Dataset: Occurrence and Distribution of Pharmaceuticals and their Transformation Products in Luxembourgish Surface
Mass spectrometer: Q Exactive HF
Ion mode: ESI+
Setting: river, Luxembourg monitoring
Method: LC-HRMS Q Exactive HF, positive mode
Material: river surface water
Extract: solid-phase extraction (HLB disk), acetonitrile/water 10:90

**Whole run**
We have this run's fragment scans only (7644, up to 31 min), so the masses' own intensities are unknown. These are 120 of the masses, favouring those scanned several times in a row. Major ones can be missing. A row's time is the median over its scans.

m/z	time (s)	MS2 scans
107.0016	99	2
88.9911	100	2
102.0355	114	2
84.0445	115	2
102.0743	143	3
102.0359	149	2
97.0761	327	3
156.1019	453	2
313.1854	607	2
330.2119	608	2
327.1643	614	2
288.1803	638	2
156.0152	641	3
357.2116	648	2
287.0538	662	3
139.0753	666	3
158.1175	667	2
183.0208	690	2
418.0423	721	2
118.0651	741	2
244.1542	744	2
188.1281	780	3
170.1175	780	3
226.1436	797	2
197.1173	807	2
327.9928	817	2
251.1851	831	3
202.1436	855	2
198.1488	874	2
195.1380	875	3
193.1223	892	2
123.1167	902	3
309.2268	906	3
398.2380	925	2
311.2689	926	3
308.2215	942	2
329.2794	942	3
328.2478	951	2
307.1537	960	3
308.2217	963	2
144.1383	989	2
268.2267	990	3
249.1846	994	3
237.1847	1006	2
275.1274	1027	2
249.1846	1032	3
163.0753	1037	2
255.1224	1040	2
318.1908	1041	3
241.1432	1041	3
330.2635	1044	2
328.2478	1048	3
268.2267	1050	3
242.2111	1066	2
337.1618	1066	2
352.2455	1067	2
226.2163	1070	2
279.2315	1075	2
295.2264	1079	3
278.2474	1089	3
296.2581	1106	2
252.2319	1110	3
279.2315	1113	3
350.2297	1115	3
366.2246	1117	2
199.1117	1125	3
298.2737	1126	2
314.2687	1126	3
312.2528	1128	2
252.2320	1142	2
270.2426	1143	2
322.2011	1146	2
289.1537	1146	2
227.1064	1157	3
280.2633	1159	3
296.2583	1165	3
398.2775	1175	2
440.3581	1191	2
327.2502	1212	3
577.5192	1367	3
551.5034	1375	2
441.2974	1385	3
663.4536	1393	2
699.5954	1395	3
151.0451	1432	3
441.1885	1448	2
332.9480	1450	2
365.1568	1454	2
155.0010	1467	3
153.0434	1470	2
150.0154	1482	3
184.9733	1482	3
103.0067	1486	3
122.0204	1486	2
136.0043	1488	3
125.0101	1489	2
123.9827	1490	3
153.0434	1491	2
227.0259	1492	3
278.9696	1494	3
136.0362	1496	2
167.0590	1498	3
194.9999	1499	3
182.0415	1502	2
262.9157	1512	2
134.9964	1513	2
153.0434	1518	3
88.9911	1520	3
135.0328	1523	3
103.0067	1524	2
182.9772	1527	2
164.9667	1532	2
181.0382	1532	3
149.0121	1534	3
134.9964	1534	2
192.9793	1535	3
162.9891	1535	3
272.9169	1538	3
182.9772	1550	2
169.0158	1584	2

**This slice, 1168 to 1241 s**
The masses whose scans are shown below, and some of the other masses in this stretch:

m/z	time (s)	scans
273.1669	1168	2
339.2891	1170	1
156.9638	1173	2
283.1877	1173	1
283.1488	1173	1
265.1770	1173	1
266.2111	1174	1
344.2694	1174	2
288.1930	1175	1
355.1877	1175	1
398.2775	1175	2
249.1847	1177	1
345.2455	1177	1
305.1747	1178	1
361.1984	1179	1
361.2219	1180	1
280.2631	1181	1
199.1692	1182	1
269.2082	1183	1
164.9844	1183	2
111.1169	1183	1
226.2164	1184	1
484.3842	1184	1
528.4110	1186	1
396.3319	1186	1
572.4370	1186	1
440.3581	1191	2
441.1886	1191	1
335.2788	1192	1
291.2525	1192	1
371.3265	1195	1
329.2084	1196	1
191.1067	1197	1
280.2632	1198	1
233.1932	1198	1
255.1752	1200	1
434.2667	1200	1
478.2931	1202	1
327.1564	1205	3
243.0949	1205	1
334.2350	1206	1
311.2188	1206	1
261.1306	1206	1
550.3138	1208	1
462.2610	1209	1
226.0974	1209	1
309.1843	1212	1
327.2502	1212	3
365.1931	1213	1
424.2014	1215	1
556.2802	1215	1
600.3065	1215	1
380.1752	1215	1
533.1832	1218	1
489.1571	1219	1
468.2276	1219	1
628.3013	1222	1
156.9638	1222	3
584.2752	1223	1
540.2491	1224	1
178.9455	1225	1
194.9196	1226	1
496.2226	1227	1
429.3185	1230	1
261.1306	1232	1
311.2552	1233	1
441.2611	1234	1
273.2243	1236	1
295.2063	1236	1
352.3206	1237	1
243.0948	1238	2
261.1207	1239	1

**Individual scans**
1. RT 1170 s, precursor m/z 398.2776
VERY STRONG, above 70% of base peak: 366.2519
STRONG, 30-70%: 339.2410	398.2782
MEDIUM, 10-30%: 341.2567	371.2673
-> Precursor loses HCN to 371.2673, CH4O to 366.2519. No confident formula. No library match.

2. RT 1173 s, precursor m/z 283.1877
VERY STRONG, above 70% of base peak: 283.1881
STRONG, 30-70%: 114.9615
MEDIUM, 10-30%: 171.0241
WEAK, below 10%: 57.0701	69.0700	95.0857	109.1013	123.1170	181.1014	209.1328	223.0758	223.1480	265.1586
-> Low-mass fragments fit 57.0701 C4H9+. No confident formula. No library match.

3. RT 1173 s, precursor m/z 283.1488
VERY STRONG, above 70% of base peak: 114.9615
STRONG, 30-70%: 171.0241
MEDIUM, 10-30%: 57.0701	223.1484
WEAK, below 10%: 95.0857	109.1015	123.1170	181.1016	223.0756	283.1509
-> Likely formula C12H27O3PS ([M+H]+, ion C12H28O3PS+). Estimated probability 0.93.
Fragment ions:
- 283.1509: C12H28O3PS+ (precursor)
- 171.0241: C4H12O3PS+ (C8H16 lost)
- 123.1170: C9H15+
- 114.9615: H4O3PS+ (C12H24 lost)
- 109.1015: C8H13+
- 95.0857: C7H11+
- 57.0701: C4H9+
Chance of each structure for C12H27O3PS [M+H]+:
- CCCCOP(=S)(OCCCC)OCCCC 12%
- 1-[butoxy(butylsulfanyl)phosphoryl]oxybutane, CCCCOP(=O)(OCCCC)SCCCC 10%
- CC(C)COP(=O)(OCC(C)C)SCC(C)C 5%
- something else 73%

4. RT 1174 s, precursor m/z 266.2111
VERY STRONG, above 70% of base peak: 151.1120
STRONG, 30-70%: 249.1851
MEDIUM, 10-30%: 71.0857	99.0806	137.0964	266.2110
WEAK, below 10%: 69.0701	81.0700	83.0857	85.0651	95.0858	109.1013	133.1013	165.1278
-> Composition C16H28NO2+; not identified further. Estimated probability 0.95.
Fragment ions:
- 266.2110: C16H28NO2+ (precursor)
- 249.1851: C16H25O2+ (NH3 lost)
- 165.1278: C11H17O+ (C5H11NO lost)
- 151.1120: C10H15O+ (C6H13NO lost)
- 137.0964: C9H13O+ (C7H15NO lost)
- 133.1013: C10H13+ (C6H15NO2 lost)
- 109.1013: C8H13+ (C8H15NO2 lost)
- 99.0806: C6H11O+ (C10H17NO lost)
- 95.0858: C7H11+ (C9H17NO2 lost)
- 85.0651: C5H9O+ (C11H19NO lost)
- 83.0857: C6H11+ (C10H17NO2 lost)
- 81.0700: C6H9+ (C10H19NO2 lost)
- 71.0857: C5H11+ (C11H17NO2 lost)
- 69.0701: C5H9+ (C11H19NO2 lost)

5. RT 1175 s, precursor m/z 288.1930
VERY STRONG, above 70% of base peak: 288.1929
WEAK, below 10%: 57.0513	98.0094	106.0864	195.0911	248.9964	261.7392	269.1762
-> Composition C16H27NNaO2+; not identified further. Another ion of the same compound would help confirm this.

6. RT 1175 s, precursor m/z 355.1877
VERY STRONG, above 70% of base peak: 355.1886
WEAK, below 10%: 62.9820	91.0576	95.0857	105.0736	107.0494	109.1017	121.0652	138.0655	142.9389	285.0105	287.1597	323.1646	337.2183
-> Ion formula probably C20H28NaO4+.

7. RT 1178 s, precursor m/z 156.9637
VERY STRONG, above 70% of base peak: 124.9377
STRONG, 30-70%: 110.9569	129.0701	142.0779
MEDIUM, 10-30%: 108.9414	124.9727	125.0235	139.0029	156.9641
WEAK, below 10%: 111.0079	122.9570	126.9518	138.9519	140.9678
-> Reads as inorganic or metal-containing ion. Estimated probability 0.80.

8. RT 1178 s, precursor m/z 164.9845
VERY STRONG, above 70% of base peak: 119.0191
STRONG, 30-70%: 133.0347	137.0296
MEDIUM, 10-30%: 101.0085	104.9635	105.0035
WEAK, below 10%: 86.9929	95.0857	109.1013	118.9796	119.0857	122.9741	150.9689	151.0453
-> Precursor loses C2H4O2 to 104.9635. No confident formula. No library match.

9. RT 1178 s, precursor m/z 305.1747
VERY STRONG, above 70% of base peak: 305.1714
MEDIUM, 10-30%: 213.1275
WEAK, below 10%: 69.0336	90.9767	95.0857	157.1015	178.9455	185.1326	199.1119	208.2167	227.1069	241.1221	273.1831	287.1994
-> Low-mass fragments fit 157.1015 C12H13+, 95.0857 C7H11+, 69.0336 C4H5O+. Formula candidates: C18H25O4+ 0.25. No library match.

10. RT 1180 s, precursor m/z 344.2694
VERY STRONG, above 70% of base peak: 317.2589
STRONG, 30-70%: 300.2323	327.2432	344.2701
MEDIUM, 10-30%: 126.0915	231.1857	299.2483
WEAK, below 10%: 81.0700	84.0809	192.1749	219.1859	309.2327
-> Composition C21H34N3O+; not identified further. Estimated probability 0.93.
Fragment ions:
- 344.2701: C21H34N3O+ (precursor)
- 327.2432: C21H31N2O+ (NH3 lost)
- 317.2589: C20H33N2O+ (HCN lost)
- 309.2327: C21H29N2+ (H2O + NH3 lost)
- 300.2323: C20H30NO+ (CH4N2 lost)
- 299.2483: C20H31N2+ (CH3NO lost)
- 231.1857: C15H23N2+ (C6H11NO lost)
- 219.1859: C14H23N2+ (C7H11NO lost)
- 192.1749: C13H22N+ (C8H12N2O lost)
- 126.0915: C7H12NO+
- 84.0809: C5H10N+
- 81.0700: C6H9+

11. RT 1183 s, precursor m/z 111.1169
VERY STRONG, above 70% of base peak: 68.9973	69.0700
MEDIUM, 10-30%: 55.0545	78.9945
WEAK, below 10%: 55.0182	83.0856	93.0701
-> Composition C8H15+; not identified further. Possibly formed in the source. Estimated probability 1.00.
Fragment ions:
- 83.0856: C6H11+ (C2H4 lost)
- 69.0700: C5H9+ (C3H6 lost)
- 55.0545: C4H7+ (C4H8 lost)

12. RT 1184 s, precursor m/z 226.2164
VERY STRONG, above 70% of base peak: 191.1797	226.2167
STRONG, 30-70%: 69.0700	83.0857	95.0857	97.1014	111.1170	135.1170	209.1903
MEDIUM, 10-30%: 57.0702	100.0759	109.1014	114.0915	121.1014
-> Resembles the [M+H]+ spectrum of FA 18:1 amide (m/z 282.2791); the precursor differs by -C4H8. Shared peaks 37, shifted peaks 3. So [M+H]+ of C14H27NO. Suggests C4H8 fewer (shorter chain).
Fragment ions:
- 226.2167: C14H28NO+ (precursor)
- 209.1903: C14H25O+ (NH3 lost)
- 191.1797: C14H23+ (H2O + NH3 lost)
- 121.1014: C9H13+
- 114.0915: C6H12NO+ (C8H16 lost)
- 111.1170: C8H15+ (C6H13NO lost)
- 109.1014: C8H13+ (C6H15NO lost)
- 100.0759: C5H10NO+ (C9H18 lost)
- 97.1014: C7H13+ (C7H15NO lost)
- 95.0857: C7H11+ (C7H17NO lost)
- 83.0857: C6H11+ (C8H17NO lost)
- 69.0700: C5H9+ (C9H19NO lost)
- 57.0702: C4H9+ (C10H19NO lost)

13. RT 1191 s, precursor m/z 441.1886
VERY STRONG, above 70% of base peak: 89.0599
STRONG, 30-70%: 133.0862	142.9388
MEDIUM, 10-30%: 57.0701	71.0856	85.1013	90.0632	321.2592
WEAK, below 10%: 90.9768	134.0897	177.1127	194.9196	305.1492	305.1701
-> Ion formula probably C23H30NaO7+. Estimated probability 0.51.
Fragment ions:
- 177.1127: C8H17O4+
- 133.0862: C6H13O3+
- 89.0599: C4H9O2+
- 85.1013: C6H13+
- 71.0856: C5H11+
- 57.0701: C4H9+

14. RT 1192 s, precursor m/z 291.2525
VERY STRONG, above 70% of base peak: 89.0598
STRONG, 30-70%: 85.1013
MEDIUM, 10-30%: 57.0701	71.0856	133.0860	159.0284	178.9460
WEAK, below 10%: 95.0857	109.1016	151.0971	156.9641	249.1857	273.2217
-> Tentatively 2-[2-(2-decoxyethoxy)ethoxy]ethanol, CCCCCCCCCCOCCOCCOCCO or a related isomer (C16H34O4, [M+H]+). Estimated probability 0.51.
Fragment ions:
- 151.0971: C6H15O4+ (C10H20 lost)
- 109.1016: C8H13+
- 95.0857: C7H11+
- 85.1013: C6H13+
- 71.0856: C5H11+
- 57.0701: C4H9+

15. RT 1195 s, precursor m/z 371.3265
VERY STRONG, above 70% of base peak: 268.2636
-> Composition C21H43N2O3+; not identified further. Estimated probability 1.00.
Fragment ions:
- 268.2636: C17H34NO+ (C4H9NO2 lost)

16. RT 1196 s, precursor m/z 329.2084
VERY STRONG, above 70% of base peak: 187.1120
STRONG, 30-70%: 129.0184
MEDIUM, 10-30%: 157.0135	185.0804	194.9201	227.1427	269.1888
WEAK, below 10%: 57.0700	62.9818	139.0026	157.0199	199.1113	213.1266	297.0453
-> Appears at about the same time as scan 14, and the two masses fit one molecule, C16H34O4, as [M+H]+ there and [M+K]+ here. Without that clue: Low-mass fragments fit 157.0135 C6H5O5+, 57.0700 C4H9+. No confident formula. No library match.

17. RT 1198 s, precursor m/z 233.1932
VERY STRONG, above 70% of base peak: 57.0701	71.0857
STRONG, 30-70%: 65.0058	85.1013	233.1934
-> Likely formula C13H28OS ([M+H]+, ion C13H29OS+). Estimated probability 0.98.
Fragment ions:
- 233.1934: C13H29OS+ (precursor)
- 85.1013: C6H13+ (C7H16OS lost)
- 71.0857: C5H11+ (C8H18OS lost)
- 65.0058: CH5OS+ (C12H24 lost)
- 57.0701: C4H9+ (C9H20OS lost)
Chance of each structure for C13H28OS [M+H]+:
- 1-methylsulfinyldodecane, CCCCCCCCCCCCS(C)=O 47%
- something else 53%

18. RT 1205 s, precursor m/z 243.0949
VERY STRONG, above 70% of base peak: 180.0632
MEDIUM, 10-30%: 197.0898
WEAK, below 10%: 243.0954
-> Likely formula C8H13F3N2O3 ([M+H]+, ion C8H14F3N2O3+). Estimated probability 0.71.
Fragment ions:
- 243.0954: C8H14F3N2O3+ (precursor)
- 197.0898: C7H12F3N2O+ (CH2O2 lost)
- 180.0632: C7H9F3NO+ (CH5NO2 lost)
Chance of each structure for C8H13F3N2O3 [M+H]+:
- N(6)-trifluoroacetyl-lysine, NC(CCCCNC(=O)C(F)(F)F)C(=O)O 27%
- something else 73%

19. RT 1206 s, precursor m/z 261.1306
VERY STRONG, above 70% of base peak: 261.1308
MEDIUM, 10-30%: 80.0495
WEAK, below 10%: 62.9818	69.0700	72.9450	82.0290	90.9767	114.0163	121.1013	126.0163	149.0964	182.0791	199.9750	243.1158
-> Low-mass fragments fit 149.0964 C10H13O+, 121.1013 C9H13+, 82.0290 C4H4NO+, 80.0495 C5H6N+, 69.0700 C5H9+. No confident formula. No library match.

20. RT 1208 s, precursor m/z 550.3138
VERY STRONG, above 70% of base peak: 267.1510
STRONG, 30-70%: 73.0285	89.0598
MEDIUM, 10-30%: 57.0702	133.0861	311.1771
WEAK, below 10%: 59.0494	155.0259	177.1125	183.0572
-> Formula candidates: C26H49NO9P+ 0.66. The first would be C26H48NO9P as [M+H]+. If C26H49NO9P+: fragment formulas: 311.1771 C17H28O3P+, 177.1125 C8H17O4+, 133.0861 C6H13O3+, 89.0598 C4H9O2+, 73.0285 C3H5O2+, 59.0494 C3H7O+, 57.0702 C4H9+. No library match.

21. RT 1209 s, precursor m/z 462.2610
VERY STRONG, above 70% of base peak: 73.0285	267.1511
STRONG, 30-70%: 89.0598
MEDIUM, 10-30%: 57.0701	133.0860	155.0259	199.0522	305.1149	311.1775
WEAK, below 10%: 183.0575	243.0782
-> Ion formula probably C23H41ClNO6+. Estimated probability 0.58.
Fragment ions:
- 311.1775: C18H28ClO2+ (C5H13NO4 lost)
- 305.1149: C14H22ClO5+ (C9H19NO lost)
- 267.1511: C16H24ClO+ (C7H17NO5 lost)
- 243.0782: C12H16ClO3+
- 199.0522: C10H12ClO2+
- 183.0575: C10H12ClO+
- 155.0259: C8H8ClO+
- 73.0285: C3H5O2+
- 57.0701: C4H9+
Chance of each structure for C23H37ClO6 [M+NH4]+:
- CC(C)(C)CC(C)(C)c1ccc(OCCOCCOCCOCCOC=O)c(Cl)c1 (in silico) 19%
- something else 81%

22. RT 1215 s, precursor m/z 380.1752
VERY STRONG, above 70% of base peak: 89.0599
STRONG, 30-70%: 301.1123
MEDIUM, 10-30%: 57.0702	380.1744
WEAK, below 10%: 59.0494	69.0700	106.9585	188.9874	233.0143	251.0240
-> Low-mass fragments fit 89.0599 C4H9O2+, 57.0702 C4H9+. Commonly read as 89.0599 (polyethylene glycol unit), though other structures fit. No confident formula. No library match.

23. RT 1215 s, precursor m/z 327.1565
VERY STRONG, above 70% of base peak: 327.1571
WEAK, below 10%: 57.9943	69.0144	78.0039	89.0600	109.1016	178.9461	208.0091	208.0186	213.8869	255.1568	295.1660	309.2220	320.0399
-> Ion formula probably C18H24NaO4+.

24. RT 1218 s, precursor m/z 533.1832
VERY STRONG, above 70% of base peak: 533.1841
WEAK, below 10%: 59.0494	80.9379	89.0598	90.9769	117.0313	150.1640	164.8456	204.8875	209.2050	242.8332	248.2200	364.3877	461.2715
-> Low-mass fragments fit 89.0598 C4H9O2+, 59.0494 C3H7O+. Commonly read as 89.0598 (polyethylene glycol unit), though other structures fit. No confident formula. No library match.

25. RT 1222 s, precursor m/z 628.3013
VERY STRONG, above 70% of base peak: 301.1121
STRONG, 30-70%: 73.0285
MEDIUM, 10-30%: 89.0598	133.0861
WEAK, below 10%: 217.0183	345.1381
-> Low-mass fragments fit 133.0861 C6H13O3+, 89.0598 C4H9O2+, 73.0285 C3H5O2+. Commonly read as 133.0861 (polyethylene glycol unit), 89.0598 (polyethylene glycol unit), though other structures fit. No confident formula. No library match.

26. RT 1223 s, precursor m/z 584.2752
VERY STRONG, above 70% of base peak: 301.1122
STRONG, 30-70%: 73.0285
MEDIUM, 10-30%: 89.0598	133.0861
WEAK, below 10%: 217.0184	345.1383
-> Low-mass fragments fit 133.0861 C6H13O3+, 89.0598 C4H9O2+, 73.0285 C3H5O2+. Commonly read as 89.0598 (polyethylene glycol unit), though other structures fit. Formula candidates: C30H44NNaO7P+ 0.16. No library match.

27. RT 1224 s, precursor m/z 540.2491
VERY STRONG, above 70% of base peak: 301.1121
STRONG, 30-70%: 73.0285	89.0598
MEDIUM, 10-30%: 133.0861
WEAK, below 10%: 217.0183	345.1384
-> Low-mass fragments fit 133.0861 C6H13O3+, 89.0598 C4H9O2+, 73.0285 C3H5O2+. Commonly read as 133.0861 (polyethylene glycol unit), 89.0598 (polyethylene glycol unit), though other structures fit. No confident formula. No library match.

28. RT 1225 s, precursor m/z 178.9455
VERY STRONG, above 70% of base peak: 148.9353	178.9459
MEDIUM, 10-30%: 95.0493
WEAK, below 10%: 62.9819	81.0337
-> Precursor loses CH2O to 148.9353. No confident formula. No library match.

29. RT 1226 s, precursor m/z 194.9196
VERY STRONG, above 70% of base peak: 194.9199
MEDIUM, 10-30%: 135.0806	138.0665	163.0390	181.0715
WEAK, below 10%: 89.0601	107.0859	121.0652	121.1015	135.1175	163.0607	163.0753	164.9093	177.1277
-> Precursor loses CH2O to 164.9093. No confident formula. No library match.

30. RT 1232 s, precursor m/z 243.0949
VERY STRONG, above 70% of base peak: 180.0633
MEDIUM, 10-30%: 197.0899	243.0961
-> Likely formula C8H13F3N2O3 ([M+H]+, ion C8H14F3N2O3+). Estimated probability 0.71. Likely class: Carboxylic acids and derivatives.
Fragment ions:
- 243.0961: C8H14F3N2O3+ (precursor)
- 197.0899: C7H12F3N2O+ (CH2O2 lost)
- 180.0633: C7H9F3NO+ (CH5NO2 lost)
Chance of each structure for C8H13F3N2O3 [M+H]+:
- N(6)-trifluoroacetyl-lysine, NC(CCCCNC(=O)C(F)(F)F)C(=O)O 27%
- something else 73%

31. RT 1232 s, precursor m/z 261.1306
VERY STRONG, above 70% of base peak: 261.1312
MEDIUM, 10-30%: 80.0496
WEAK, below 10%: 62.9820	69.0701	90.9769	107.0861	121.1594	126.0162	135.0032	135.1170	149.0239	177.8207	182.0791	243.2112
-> Low-mass fragments fit 135.1170 C10H15+, 107.0861 C8H11+, 80.0496 C5H6N+, 69.0701 C5H9+. No confident formula. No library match.

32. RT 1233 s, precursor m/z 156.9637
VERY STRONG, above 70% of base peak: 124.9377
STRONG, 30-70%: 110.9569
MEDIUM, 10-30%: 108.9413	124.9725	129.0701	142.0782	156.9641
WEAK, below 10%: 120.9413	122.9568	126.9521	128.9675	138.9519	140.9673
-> Reads as inorganic or metal-containing ion. Estimated probability 0.80.

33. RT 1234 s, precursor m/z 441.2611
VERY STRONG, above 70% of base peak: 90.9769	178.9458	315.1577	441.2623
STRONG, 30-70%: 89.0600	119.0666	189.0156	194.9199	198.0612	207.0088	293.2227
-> Ion formula probably C22H42KO6+. Another ion of the same compound would help confirm this.

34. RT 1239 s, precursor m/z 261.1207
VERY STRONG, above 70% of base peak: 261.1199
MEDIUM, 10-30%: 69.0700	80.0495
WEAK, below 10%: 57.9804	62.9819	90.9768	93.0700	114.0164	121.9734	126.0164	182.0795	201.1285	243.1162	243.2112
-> Likely formula C12H16F3N2O ([M]+, ion C12H16F3N2O+). Estimated probability 0.79.
Fragment ions:
- 261.1199: C12H16F3N2O+ (precursor)
- 182.0795: C7H11F3NO+ (C5H5N lost)
- 126.0164: C3H3F3NO+ (C9H13N lost)
- 114.0164: C2H3F3NO+ (C10H13N lost)
- 93.0700: C7H9+ (C5H7F3N2O lost)
- 80.0495: C5H6N+ (C7H10F3NO lost)
- 69.0700: C5H9+ (C7H7F3N2O lost)
Chance of each structure for C12H16F3N2O [M]+:
- O=C(NCCCCC[n+]1ccccc1)C(F)(F)F (in silico) 21%
- something else 79%

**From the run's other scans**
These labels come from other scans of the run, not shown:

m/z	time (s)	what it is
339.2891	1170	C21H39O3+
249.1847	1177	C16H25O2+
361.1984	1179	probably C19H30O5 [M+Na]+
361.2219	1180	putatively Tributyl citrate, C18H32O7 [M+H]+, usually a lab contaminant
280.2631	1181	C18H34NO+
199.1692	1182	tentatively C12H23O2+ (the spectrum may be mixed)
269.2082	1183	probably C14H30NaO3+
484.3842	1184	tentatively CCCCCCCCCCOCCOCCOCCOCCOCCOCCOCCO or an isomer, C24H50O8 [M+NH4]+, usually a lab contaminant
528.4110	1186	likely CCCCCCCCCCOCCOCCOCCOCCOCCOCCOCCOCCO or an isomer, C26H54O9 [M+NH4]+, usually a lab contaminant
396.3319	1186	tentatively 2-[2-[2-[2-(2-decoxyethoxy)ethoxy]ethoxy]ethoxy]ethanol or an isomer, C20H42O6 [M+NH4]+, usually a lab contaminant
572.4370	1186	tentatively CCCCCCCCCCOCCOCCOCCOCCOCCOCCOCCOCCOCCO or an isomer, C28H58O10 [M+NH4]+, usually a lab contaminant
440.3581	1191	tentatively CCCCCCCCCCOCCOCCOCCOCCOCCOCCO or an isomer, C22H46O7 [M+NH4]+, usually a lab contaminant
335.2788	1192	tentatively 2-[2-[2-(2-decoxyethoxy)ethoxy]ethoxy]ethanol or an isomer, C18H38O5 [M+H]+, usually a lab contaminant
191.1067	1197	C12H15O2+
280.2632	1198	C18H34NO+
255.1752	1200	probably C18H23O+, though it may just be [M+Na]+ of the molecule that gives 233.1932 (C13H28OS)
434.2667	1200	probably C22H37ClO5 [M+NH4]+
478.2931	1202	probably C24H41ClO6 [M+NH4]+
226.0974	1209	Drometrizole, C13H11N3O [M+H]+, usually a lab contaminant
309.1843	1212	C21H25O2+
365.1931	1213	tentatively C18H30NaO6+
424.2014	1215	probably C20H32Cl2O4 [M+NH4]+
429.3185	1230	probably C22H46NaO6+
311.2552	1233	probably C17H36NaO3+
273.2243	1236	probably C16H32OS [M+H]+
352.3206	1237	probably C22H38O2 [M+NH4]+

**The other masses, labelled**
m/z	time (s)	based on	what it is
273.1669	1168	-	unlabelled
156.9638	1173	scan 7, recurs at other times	probably an inorganic or metal-containing ion (perhaps background, or a peak's tail)
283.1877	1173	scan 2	unlabelled
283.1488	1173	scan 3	probably C12H27O3PS [M+H]+
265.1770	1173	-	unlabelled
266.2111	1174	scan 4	C16H28NO2+
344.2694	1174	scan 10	C21H34N3O+
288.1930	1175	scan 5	probably C16H27NNaO2+
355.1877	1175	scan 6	tentatively C20H28NaO4+
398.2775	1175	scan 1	unlabelled
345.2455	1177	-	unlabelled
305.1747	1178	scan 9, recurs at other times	unlabelled (perhaps background, or a peak's tail)
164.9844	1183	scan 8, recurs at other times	unlabelled (perhaps background, or a peak's tail)
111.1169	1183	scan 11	C8H15+
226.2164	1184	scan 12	probably C14H27NO [M+H]+
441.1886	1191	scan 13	tentatively C23H30NaO7+
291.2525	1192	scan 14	tentatively 2-[2-(2-decoxyethoxy)ethoxy]ethanol or an isomer, C16H34O4 [M+H]+, usually a lab contaminant
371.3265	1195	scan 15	C21H43N2O3+
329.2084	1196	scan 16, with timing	probably [M+K]+ of the molecule that gives 291.2525 (tentatively 2-[2-(2-decoxyethoxy)ethoxy]ethanol or an isomer), usually a lab contaminant
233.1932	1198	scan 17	probably C13H28OS [M+H]+
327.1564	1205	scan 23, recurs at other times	tentatively C18H24NaO4+ (perhaps background, or a peak's tail)
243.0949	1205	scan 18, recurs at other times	probably C8H13F3N2O3 [M+H]+ (perhaps background, or a peak's tail)
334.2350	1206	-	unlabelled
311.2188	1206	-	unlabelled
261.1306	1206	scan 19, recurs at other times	unlabelled (perhaps background, or a peak's tail)
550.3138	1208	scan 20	unlabelled
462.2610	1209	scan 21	tentatively C23H41ClNO6+
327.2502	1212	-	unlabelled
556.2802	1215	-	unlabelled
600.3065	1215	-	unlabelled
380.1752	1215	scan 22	unlabelled
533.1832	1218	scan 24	unlabelled
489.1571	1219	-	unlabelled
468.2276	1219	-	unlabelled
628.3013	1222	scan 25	unlabelled
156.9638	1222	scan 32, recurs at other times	probably an inorganic or metal-containing ion (perhaps background, or a peak's tail)
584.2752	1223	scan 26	unlabelled
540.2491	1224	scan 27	unlabelled
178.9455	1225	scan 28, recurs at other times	unlabelled (perhaps background, or a peak's tail)
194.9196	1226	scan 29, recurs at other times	unlabelled (perhaps background, or a peak's tail)
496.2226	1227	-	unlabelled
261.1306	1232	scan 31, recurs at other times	unlabelled (perhaps background, or a peak's tail)
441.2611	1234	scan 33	tentatively C22H42KO6+
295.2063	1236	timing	probably [M+Na]+ of the molecule that gives 273.2243 (C16H32OS)
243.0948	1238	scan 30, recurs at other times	probably C8H13F3N2O3 [M+H]+ (perhaps background, or a peak's tail)
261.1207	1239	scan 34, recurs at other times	probably C12H16F3N2O [M]+ (perhaps background, or a peak's tail)

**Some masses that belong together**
- At 1192 s, 2 masses probably come from one molecule, tentatively 2-[2-(2-decoxyethoxy)ethoxy]ethanol or an isomer (C16H34O4), usually a lab contaminant: 291.2525 [M+H]+ and 329.2084 [M+K]+.
- At 1236 s, 2 masses probably come from one molecule, C16H32OS: 273.2243 [M+H]+ and 295.2063 [M+Na]+.